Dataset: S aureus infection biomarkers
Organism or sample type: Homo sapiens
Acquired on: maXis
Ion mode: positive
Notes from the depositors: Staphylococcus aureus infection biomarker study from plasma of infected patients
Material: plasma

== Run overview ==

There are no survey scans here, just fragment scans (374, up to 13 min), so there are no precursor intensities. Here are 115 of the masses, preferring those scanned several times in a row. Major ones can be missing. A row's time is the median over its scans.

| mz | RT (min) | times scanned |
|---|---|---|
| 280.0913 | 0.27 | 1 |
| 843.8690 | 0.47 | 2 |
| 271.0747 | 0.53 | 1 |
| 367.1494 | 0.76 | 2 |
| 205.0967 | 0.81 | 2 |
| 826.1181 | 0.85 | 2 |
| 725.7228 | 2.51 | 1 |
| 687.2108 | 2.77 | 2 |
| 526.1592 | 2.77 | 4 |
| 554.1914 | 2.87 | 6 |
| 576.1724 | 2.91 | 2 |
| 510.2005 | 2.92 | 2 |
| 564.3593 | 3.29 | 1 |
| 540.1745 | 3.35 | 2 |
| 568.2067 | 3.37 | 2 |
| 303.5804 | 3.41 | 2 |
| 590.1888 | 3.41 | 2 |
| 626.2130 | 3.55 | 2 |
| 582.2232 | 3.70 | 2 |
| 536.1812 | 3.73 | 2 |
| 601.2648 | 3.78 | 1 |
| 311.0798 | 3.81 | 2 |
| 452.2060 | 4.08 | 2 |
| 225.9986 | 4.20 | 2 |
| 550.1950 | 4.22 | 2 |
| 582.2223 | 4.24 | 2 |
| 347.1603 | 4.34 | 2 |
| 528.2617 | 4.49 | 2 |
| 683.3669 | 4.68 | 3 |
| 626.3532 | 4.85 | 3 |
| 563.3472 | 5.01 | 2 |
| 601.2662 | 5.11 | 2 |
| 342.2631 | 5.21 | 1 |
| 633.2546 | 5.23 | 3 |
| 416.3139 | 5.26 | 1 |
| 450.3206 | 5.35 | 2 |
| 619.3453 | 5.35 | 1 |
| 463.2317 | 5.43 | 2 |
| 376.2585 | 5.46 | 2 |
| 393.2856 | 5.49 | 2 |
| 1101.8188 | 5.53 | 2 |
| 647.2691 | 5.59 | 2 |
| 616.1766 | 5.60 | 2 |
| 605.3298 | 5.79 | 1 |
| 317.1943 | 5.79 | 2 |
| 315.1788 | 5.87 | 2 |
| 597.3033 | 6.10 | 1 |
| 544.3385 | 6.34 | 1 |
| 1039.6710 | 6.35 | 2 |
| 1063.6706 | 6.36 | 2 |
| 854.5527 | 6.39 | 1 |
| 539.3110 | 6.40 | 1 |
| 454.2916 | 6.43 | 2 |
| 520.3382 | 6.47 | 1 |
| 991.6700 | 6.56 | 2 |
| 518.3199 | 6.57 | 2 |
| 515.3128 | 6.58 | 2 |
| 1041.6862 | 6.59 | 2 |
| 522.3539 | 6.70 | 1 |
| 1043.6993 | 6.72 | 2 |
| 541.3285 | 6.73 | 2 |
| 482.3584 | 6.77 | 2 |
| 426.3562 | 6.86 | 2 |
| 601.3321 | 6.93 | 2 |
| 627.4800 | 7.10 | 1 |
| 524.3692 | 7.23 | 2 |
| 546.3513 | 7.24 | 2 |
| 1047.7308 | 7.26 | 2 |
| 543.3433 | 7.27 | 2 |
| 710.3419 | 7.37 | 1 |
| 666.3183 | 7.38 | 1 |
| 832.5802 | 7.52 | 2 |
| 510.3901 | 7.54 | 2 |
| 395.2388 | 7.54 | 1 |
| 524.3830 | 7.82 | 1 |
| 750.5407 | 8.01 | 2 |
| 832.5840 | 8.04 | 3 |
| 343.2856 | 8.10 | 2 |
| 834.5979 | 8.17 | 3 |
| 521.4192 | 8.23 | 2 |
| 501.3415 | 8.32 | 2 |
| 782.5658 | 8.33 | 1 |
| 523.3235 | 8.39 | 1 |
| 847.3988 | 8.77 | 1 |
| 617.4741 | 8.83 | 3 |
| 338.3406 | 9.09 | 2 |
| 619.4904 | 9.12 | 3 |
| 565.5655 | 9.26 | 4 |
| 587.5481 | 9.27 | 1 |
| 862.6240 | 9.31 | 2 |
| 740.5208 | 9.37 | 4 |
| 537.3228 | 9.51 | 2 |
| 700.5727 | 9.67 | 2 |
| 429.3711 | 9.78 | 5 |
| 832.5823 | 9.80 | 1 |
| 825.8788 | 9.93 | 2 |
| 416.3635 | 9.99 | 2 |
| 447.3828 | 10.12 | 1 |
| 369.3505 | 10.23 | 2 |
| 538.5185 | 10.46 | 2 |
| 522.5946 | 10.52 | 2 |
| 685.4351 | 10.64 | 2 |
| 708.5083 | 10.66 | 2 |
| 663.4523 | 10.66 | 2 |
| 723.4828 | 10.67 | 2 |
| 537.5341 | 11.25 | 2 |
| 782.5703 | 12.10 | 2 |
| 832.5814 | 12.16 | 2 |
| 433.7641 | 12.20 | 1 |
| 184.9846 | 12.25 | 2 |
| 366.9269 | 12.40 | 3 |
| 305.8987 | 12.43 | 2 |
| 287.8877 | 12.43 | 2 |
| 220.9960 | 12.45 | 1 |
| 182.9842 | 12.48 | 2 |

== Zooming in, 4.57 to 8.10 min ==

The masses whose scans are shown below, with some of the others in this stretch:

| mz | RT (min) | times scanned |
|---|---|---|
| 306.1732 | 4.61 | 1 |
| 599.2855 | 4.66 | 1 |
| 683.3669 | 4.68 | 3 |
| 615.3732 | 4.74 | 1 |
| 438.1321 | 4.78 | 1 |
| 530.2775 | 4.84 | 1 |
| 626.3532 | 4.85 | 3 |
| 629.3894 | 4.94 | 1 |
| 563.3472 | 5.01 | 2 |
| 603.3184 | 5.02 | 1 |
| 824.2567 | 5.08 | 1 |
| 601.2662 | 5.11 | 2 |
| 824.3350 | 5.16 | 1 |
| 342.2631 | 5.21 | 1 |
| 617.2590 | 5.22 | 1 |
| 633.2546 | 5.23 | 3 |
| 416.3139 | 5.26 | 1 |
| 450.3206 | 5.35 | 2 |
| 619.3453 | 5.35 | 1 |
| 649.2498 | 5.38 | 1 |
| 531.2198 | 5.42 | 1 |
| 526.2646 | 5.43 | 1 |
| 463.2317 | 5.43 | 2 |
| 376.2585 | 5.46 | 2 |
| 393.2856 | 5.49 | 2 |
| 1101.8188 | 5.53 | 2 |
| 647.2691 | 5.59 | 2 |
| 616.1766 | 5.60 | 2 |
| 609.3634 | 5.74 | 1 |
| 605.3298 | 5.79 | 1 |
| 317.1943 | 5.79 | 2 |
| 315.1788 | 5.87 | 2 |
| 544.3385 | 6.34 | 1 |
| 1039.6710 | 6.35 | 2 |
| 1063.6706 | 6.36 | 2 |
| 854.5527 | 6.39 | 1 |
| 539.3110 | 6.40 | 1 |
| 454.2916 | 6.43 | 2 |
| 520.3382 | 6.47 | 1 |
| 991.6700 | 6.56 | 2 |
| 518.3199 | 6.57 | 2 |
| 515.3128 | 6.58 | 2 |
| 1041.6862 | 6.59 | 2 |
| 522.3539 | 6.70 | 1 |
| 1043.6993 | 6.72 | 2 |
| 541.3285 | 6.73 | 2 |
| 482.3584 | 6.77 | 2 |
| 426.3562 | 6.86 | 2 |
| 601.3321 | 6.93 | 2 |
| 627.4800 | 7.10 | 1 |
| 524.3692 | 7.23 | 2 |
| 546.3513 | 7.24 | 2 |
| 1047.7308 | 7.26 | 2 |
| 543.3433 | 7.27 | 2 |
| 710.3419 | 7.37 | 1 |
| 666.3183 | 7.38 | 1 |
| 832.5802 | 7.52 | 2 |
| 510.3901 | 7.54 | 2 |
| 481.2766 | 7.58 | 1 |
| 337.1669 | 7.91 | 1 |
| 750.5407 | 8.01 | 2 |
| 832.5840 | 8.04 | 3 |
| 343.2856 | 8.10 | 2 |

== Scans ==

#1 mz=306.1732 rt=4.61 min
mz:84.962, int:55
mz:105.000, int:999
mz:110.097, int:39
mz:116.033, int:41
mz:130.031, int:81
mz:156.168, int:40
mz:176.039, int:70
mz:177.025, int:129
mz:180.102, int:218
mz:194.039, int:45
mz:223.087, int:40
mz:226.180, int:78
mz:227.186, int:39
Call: Candidate ion formulas, none certain: C14H28NO4S+ 0.10.

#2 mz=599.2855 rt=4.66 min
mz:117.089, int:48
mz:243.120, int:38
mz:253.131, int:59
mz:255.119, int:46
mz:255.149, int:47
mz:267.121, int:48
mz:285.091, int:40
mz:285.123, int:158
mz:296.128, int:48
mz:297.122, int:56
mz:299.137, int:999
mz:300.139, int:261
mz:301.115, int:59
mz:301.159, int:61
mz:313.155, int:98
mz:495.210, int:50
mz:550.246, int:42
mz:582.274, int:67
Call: Best ion formula, uncertain: C34H39N4O6+. Confidence 0.79. Likely class: Tetrapyrroles and derivatives.
Peak formulas, by exact mass: 299.137 = C17H19N2O3+; 297.122 = C17H17N2O3+; 296.128 = C18H18NO3+; 285.123 = C16H17N2O3+; 255.149 = C16H19N2O+; 253.131 = C16H17N2O+

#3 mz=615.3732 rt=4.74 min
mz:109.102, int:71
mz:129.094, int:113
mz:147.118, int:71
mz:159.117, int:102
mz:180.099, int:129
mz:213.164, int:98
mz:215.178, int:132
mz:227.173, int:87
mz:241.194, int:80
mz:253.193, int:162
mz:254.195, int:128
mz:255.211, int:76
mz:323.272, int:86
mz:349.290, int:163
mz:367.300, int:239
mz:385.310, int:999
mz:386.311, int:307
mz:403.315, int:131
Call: C32H55O11+; most likely C32H54O11 as [M+H]+. No structure assigned. Confidence 0.75. Likely class: Steroids and steroid derivatives. This scan alone may not settle the call.
Peak formulas, by exact mass: 385.310 = C26H41O2+; 323.272 = C24H35+; 253.193 = C19H25+; 241.194 = C18H25+; 215.178 = C16H23+

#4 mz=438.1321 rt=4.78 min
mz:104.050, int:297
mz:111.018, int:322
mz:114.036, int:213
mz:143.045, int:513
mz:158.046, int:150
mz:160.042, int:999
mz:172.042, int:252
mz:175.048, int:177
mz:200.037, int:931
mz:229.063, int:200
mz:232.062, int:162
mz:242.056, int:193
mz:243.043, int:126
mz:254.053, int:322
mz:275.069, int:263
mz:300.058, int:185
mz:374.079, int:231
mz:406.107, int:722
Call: C19H24N3O7S+; most likely C19H23N3O7S as [M+H]+. No structure assigned. Confidence 0.86.
Peak formulas, by exact mass: 374.079 = C17H16N3O5S+; 254.053 = C13H8N3O3+; 200.037 = C8H10NO3S+; 172.042 = C7H10NO2S+; 160.042 = C6H10NO2S+; 143.045 = C5H7N2O3+; 114.036 = C5H8NS+; 111.018 = C4H3N2O2+; 104.050 = C7H6N+

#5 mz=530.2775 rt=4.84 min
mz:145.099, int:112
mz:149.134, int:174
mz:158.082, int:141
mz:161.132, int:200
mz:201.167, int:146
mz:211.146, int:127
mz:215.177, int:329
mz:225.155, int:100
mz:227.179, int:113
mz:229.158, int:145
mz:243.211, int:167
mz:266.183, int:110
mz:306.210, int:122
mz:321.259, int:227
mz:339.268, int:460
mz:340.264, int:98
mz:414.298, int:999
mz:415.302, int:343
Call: Unassigned.

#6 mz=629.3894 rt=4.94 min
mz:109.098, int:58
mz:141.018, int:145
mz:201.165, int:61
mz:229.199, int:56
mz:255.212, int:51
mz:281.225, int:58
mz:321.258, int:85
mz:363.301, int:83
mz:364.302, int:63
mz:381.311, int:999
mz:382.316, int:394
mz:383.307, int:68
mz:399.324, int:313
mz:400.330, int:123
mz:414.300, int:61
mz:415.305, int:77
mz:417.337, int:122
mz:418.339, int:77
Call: Ion formula C33H57O11+; adduct and structure open. This scan alone may not settle the call.

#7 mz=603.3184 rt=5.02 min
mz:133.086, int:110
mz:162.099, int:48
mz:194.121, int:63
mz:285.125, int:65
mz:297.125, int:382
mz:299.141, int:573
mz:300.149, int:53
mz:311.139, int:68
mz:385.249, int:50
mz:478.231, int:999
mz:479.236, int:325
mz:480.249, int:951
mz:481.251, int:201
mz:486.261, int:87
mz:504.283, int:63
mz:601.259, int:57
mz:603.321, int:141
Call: C34H43N4O6+; most likely C34H42N4O6 as [M+H]+. No structure assigned. Confidence 0.89. Likely class: Tetrapyrroles and derivatives.
Peak formulas, by exact mass: 603.321 = precursor; 504.283 = C30H38N3O4+; 486.261 = C31H36NO4+; 478.231 = C27H32N3O5+; 385.249 = C28H33O+; 311.139 = C18H19N2O3+; 300.149 = C20H18N3+; 299.141 = C22H19O+; 297.125 = C22H17O+; 285.125 = C21H17O+
Chance of each structure for C34H42N4O6 [M+H]+: C=CC1=C(C)C(Cc2[nH]c(C=C3N=C(CC4NC(=O)C(C)C4=CC)C(C)=C3CCC(=O)O)c(CCC(=O)OC)c2C)NC1=O 0.16; not listed 0.84

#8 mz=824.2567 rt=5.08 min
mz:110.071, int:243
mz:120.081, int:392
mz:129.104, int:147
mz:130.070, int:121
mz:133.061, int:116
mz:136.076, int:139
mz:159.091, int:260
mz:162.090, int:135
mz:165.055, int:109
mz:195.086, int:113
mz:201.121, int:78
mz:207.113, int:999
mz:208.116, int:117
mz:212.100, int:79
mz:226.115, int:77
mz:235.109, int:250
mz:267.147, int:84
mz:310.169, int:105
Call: By mass alone: 159.091 C10H11N2+, 136.076 C8H10NO+. Commonly read as 159.091 (tryptophan immonium), though other structures fit.

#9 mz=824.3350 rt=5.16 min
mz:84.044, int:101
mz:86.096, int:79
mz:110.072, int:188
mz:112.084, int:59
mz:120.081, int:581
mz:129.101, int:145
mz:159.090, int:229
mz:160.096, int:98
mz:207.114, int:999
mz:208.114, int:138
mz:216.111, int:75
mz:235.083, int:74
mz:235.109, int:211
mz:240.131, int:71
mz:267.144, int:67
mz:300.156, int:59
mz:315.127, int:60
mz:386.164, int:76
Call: Best ion formula, uncertain: C41H51KN7O9+. Confidence 0.52.
Peak formulas, by exact mass: 315.127 = C12H19N4O6+; 240.131 = C7H19KN7+; 235.083 = C10H16KN2O2+; 207.114 = C11H20KO+; 159.090 = C10H11N2+; 129.101 = C6H13N2O+; 120.081 = C8H10N+; 86.096 = C5H12N+; 84.044 = C4H6NO+

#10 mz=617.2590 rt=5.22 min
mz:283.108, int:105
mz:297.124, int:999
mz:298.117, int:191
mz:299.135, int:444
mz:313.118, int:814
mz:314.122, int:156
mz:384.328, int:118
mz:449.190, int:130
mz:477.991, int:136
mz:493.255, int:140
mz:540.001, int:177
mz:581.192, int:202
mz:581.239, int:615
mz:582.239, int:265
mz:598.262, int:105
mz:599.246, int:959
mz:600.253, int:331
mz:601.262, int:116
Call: Best ion formula, uncertain: C33H37N4O8+. This scan alone may not settle the call. Confidence 0.75.
Peak formulas, by exact mass: 600.253 = C33H36N4O7+•; 599.246 = C33H35N4O7+; 581.239 = C33H33N4O6+; 449.190 = C22H29N2O8+; 313.118 = C17H17N2O4+; 299.135 = C14H21NO6+•; 298.117 = C16H16N3O3+; 297.124 = C20H15N3+•; 283.108 = C16H15N2O3+

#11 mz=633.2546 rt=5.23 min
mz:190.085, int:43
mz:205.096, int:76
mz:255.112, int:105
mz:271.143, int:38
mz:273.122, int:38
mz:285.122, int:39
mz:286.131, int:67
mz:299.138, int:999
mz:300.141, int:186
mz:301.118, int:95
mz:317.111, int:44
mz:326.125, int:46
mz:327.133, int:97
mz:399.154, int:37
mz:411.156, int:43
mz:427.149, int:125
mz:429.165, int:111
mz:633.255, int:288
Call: Best ion formula, uncertain: C33H37N4O9+. Confidence 0.66.
Peak formulas, by exact mass: 633.255 = precursor; 411.156 = C27H23O4+; 327.133 = C18H19N2O4+; 326.125 = C21H16N3O+; 317.111 = C16H17N2O5+; 301.118 = C16H17N2O4+; 299.138 = C17H19N2O3+; 255.112 = C15H15N2O2+; 205.096 = C11H13N2O2+; 190.085 = C11H12NO2+

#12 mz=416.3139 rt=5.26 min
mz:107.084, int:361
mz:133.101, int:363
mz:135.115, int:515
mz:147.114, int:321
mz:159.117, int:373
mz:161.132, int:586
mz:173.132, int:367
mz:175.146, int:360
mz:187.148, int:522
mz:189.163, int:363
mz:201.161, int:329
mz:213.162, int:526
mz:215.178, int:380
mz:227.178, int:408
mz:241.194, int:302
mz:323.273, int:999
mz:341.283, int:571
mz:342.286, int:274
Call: [M+H-H2O]+ of C26H43NO4; probably Glycolithocholic acid, CC(CCC(=O)NCC(=O)O)C1CCC2C3CCC4CC(O)CCC4(C)C3CCC12C or a near isomer. Confidence 0.88. Likely class: Steroids and steroid derivatives.
Peak formulas, by exact mass: 341.283 = C24H37O+; 323.273 = C24H35+; 241.194 = C18H25+; 227.178 = C17H23+; 215.178 = C16H23+; 213.162 = C16H21+; 189.163 = C14H21+; 187.148 = C14H19+; 175.146 = C13H19+; 173.132 = C13H17+; 161.132 = C12H17+; 159.117 = C12H15+; 133.101 = C10H13+; 107.084 = C8H11+
Chance of each structure: Glycolithocholic acid, CC(CCC(=O)NCC(=O)O)C1CCC2C3CCC4CC(O)CCC4(C)C3CCC12C as [M+H-H2O]+ 0.31; CC(CCC(=O)NCC(=O)O)C1CCC2C3CCC4CC=CCC4(C)C3CCC12C as [M+H]+ (in silico) 0.03; not listed 0.66

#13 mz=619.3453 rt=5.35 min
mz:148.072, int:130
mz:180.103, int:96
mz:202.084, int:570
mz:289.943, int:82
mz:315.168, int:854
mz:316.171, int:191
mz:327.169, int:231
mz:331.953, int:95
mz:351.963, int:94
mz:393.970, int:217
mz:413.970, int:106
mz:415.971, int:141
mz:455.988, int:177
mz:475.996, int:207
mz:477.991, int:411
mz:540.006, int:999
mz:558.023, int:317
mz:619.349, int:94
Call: Best ion formula, uncertain: C33H48N4NaO6+. This spectrum alone may not be enough to confirm it. Much of the strong signal is not assigned to this ion.

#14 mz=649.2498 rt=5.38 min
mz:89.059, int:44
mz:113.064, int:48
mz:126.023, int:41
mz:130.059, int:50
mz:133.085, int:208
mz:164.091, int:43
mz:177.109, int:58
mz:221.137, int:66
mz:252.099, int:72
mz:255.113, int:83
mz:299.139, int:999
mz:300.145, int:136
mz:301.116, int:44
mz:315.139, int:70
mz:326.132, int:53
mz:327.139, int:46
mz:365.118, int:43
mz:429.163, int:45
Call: Best ion formula, uncertain: C36H38N2NaO8+. This spectrum alone may not be enough to confirm it. Confidence 0.52.
Peak formulas, by exact mass: 365.118 = C16H22NaO8+; 327.139 = C14H24NaO7+; 315.139 = C13H24NaO7+; 301.116 = C16H17N2O4+; 164.091 = C6H14NO4+

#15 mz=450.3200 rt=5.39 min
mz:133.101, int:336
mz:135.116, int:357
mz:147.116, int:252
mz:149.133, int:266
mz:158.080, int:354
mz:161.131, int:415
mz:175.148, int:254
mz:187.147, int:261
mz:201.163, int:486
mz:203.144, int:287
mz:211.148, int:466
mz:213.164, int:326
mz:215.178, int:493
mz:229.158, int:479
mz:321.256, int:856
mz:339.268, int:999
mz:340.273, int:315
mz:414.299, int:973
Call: [M+H]+ of C26H43NO5, probably Glycoursodeoxycholic acid, CC(CCC(=O)NCC(=O)O)C1CCC2C3C(O)CC4CC(O)CCC4(C)C3CCC12C. Confidence 0.81. Likely class: Steroids and steroid derivatives.
Peak formulas, by exact mass: 414.299 = C26H40NO3+; 339.268 = C24H35O+; 321.256 = C24H33+; 229.158 = C16H21O+; 215.178 = C16H23+; 201.163 = C15H21+; 187.147 = C14H19+; 161.131 = C12H17+; 158.080 = C7H12NO3+ (*C(C)CCC(=O)NCC(=O)O); 147.116 = C11H15+; 135.116 = C10H15+; 133.101 = C10H13+
Chance of each structure for C26H43NO5 [M+H]+: Glycoursodeoxycholic acid, CC(CCC(=O)NCC(=O)O)C1CCC2C3C(O)CC4CC(O)CCC4(C)C3CCC12C 0.81; glycodeoxycholic acid, CC(CCC(=O)NCC(=O)O)C1CCC2C3CCC4CC(O)CCC4(C)C3CC(O)C12C 0.03; not listed 0.16

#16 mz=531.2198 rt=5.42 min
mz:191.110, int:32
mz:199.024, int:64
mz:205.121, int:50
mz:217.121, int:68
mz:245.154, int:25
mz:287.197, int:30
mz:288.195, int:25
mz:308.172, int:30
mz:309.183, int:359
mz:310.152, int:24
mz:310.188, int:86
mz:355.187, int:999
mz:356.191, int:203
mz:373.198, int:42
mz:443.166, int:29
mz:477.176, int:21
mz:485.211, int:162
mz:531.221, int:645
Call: Candidate ion formulas, none certain: C27H32N4NaO6+ 0.09. Losses from the precursor: C6H8O6 to 355.187.

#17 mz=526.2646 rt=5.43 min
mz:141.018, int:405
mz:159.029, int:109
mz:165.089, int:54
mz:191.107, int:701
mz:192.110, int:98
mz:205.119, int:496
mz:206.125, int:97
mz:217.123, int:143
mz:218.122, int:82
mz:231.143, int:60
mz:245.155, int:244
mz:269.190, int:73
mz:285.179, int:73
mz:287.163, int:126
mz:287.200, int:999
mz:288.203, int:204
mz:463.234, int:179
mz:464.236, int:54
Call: Best ion formula, uncertain: C26H40NO10+. This ion alone may not settle the call.

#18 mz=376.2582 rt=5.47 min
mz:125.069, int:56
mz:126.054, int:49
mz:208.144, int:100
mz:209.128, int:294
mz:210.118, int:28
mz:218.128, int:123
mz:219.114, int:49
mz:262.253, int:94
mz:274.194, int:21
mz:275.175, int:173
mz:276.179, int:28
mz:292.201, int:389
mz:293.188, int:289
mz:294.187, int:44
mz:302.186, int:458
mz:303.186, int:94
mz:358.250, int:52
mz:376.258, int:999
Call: Tentatively CC(C)(C)C(=O)Nc1cc(NC(=O)C(C)(C)C)cc(NC(=O)C(C)(C)C)c1 (C21H33N3O3, [M+H]+). Confidence 0.70. Likely class: Benzene and substituted derivatives.
Peak formulas, by exact mass: 376.258 = precursor; 292.201 = C16H26N3O2+; 275.175 = C16H23N2O2+; 262.253 = C18H32N+; 218.128 = C12H16N3O+; 209.128 = C11H17N2O2+; 208.144 = C11H18N3O+; 126.054 = C6H8NO2+; 125.069 = C6H9N2O+
Chance of each structure for C21H33N3O3 [M+H]+: CC(C)(C)C(=O)Nc1cc(NC(=O)C(C)(C)C)cc(NC(=O)C(C)(C)C)c1 0.70; not listed 0.30

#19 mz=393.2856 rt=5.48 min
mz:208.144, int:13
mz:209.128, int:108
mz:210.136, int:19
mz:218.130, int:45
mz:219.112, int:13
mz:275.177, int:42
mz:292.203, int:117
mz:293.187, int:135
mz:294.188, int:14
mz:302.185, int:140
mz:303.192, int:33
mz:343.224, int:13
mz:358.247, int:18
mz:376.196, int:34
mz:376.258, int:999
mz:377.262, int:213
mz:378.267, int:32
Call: Appears at about the same time as scan 18, and the two masses fit one molecule, C21H33N3O3, as [M+H]+ there and [M+NH4]+ here. Tentatively CC(C)(C)C(=O)Nc1cc(NC(=O)C(C)(C)C)cc(NC(=O)C(C)(C)C)c1 (C21H33N3O3, [M+NH4]+). Confidence 0.67. Likely class: Benzene and substituted derivatives.
Peak formulas, by exact mass: 376.258 = C21H34N3O3+; 302.185 = C19H26O3+•; 293.187 = C19H23N3+•; 292.203 = C18H28O3+•; 209.128 = C11H17N2O2+
Chance of each structure for C21H33N3O3 [M+NH4]+: CC(C)(C)C(=O)Nc1cc(NC(=O)C(C)(C)C)cc(NC(=O)C(C)(C)C)c1 0.67; N-[3,5-bis(2-methylbutanoylamino)phenyl]-2-methylbutanamide, CCC(C)C(=O)Nc1cc(NC(=O)C(C)CC)cc(NC(=O)C(C)CC)c1 0.05; not listed 0.28

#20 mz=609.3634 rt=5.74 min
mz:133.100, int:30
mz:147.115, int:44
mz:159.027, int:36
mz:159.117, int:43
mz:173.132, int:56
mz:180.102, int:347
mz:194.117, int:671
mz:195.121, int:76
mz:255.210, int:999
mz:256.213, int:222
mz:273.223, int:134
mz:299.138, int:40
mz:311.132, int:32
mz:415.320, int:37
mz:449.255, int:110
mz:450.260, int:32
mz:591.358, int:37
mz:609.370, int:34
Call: Best ion formula, uncertain: C34H49N4O6+. This scan alone may not settle the call. Confidence 0.72.
Peak formulas, by exact mass: 449.255 = C31H33N2O+; 299.138 = C17H19N2O3+; 255.210 = C19H27+; 194.117 = C11H16NO2+; 173.132 = C13H17+

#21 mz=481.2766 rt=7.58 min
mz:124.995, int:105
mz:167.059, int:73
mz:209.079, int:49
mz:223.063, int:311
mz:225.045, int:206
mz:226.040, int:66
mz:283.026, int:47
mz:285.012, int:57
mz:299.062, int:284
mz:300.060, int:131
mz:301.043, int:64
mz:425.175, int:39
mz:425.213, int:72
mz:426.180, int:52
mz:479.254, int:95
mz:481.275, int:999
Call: Reads as siloxane background ion. This scan alone may not settle the call. Confidence 0.93.

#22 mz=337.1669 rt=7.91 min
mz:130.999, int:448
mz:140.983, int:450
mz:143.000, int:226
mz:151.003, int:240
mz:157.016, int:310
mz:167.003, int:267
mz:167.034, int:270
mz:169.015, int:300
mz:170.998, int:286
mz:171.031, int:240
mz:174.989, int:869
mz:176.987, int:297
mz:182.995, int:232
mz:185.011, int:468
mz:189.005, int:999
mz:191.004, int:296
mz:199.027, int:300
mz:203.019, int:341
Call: Reads as metal adduct ion. Confidence 0.71.

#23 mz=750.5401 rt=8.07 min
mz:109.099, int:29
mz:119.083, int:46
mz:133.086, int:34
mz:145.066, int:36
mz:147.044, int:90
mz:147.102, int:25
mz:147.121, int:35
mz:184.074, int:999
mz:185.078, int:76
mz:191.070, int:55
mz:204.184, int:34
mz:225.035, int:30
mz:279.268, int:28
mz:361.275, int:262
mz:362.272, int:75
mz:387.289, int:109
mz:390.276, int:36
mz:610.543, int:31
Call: Ion formula C43H77NO7P+; adduct and structure open.

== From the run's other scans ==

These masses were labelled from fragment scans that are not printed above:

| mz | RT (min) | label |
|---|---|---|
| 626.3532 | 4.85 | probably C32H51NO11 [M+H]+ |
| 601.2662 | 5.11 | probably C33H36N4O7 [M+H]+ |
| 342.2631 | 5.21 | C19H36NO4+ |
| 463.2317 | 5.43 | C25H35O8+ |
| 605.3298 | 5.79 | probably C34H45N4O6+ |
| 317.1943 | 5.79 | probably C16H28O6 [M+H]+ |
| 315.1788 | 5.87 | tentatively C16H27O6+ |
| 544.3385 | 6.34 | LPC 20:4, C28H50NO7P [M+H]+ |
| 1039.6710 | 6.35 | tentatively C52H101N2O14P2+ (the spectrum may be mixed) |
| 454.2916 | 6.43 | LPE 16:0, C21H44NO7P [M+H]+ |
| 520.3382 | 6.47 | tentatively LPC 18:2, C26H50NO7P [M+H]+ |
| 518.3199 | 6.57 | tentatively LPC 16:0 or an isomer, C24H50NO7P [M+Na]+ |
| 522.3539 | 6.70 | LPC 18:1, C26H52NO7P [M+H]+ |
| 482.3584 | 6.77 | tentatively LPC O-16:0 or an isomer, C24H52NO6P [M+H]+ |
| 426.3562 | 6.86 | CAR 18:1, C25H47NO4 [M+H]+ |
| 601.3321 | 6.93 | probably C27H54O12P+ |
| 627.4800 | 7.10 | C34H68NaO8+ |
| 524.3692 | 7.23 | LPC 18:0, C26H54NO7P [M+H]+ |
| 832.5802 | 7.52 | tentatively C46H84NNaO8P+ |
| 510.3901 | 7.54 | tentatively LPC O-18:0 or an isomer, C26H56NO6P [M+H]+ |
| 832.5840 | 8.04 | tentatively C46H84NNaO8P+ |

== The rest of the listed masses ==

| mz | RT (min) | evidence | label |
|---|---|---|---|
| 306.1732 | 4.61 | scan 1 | no label |
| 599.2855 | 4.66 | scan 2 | tentatively C34H39N4O6+ |
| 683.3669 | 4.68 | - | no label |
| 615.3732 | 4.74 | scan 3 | probably C32H54O11 [M+H]+ |
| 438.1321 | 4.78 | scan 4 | probably C19H23N3O7S [M+H]+ |
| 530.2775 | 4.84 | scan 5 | no label |
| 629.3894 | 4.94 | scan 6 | probably C33H57O11+ |
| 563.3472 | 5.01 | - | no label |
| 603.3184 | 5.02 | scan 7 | probably C34H42N4O6 [M+H]+ |
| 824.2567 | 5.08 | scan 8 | no label |
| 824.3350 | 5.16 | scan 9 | tentatively C41H51KN7O9+ |
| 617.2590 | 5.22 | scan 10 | tentatively C33H37N4O8+ |
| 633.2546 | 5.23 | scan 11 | tentatively C33H37N4O9+ |
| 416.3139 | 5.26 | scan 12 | likely Glycolithocholic acid or an isomer, C26H43NO4 [M+H-H2O]+ |
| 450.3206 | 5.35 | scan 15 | likely Glycoursodeoxycholic acid, C26H43NO5 [M+H]+ |
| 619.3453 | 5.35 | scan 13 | tentatively C33H48N4NaO6+ (the spectrum may be mixed) |
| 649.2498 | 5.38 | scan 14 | tentatively C36H38N2NaO8+ |
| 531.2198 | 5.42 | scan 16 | no label |
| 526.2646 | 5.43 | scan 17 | tentatively C26H40NO10+ |
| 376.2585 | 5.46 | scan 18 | tentatively CC(C)(C)C(=O)Nc1cc(NC(=O)C(C)(C)C)cc(NC(=O)C(C)(C)C)c1, C21H33N3O3 [M+H]+, usually a lab contaminant |
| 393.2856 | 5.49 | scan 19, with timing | probably [M+NH4]+ of the molecule that gives 376.2585 (C21H33N3O3), usually a lab contaminant |
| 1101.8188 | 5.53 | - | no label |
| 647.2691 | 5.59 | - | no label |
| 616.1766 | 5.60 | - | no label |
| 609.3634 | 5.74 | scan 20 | tentatively C34H49N4O6+ |
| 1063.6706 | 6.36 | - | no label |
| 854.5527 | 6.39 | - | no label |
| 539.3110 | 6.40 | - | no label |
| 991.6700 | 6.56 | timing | probably [2M+H]+ of the molecule that gives 518.3199 (tentatively LPC 16:0 or an isomer) |
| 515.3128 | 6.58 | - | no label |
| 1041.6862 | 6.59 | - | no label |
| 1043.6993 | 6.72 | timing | probably [2M+H]+ of the molecule that gives 522.3539 (LPC 18:1) |
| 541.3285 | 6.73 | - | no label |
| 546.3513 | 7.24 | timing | probably [M+Na]+ of the molecule that gives 524.3692 (LPC 18:0) |
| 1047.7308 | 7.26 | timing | probably [2M+H]+ of the molecule that gives 524.3692 (LPC 18:0) |
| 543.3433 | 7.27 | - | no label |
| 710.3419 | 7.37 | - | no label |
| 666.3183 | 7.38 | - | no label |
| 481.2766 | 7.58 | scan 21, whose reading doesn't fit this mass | no label |
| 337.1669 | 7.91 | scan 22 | probably a metal adduct ion |
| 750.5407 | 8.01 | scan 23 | probably C43H77NO7P+ |
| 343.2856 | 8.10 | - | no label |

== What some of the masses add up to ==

- At 5.46 min, 2 masses probably come from one molecule, tentatively CC(C)(C)C(=O)Nc1cc(NC(=O)C(C)(C)C)cc(NC(=O)C(C)(C)C)c1 (C21H33N3O3), usually a lab contaminant: 376.2585 [M+H]+ and 393.2856 [M+NH4]+.
- At 6.57 min, 2 masses probably come from one molecule, tentatively LPC 16:0 or an isomer (C24H50NO7P): 518.3199 [M+Na]+ and 991.6700 [2M+H]+.
- At 6.70 min, 2 masses probably come from one molecule, LPC 18:1 (C26H52NO7P): 522.3539 [M+H]+ and 1043.6993 [2M+H]+.
- At 7.23 min, 3 masses probably come from one molecule, LPC 18:0 (C26H54NO7P): 524.3692 [M+H]+, 546.3513 [M+Na]+ and 1047.7308 [2M+H]+.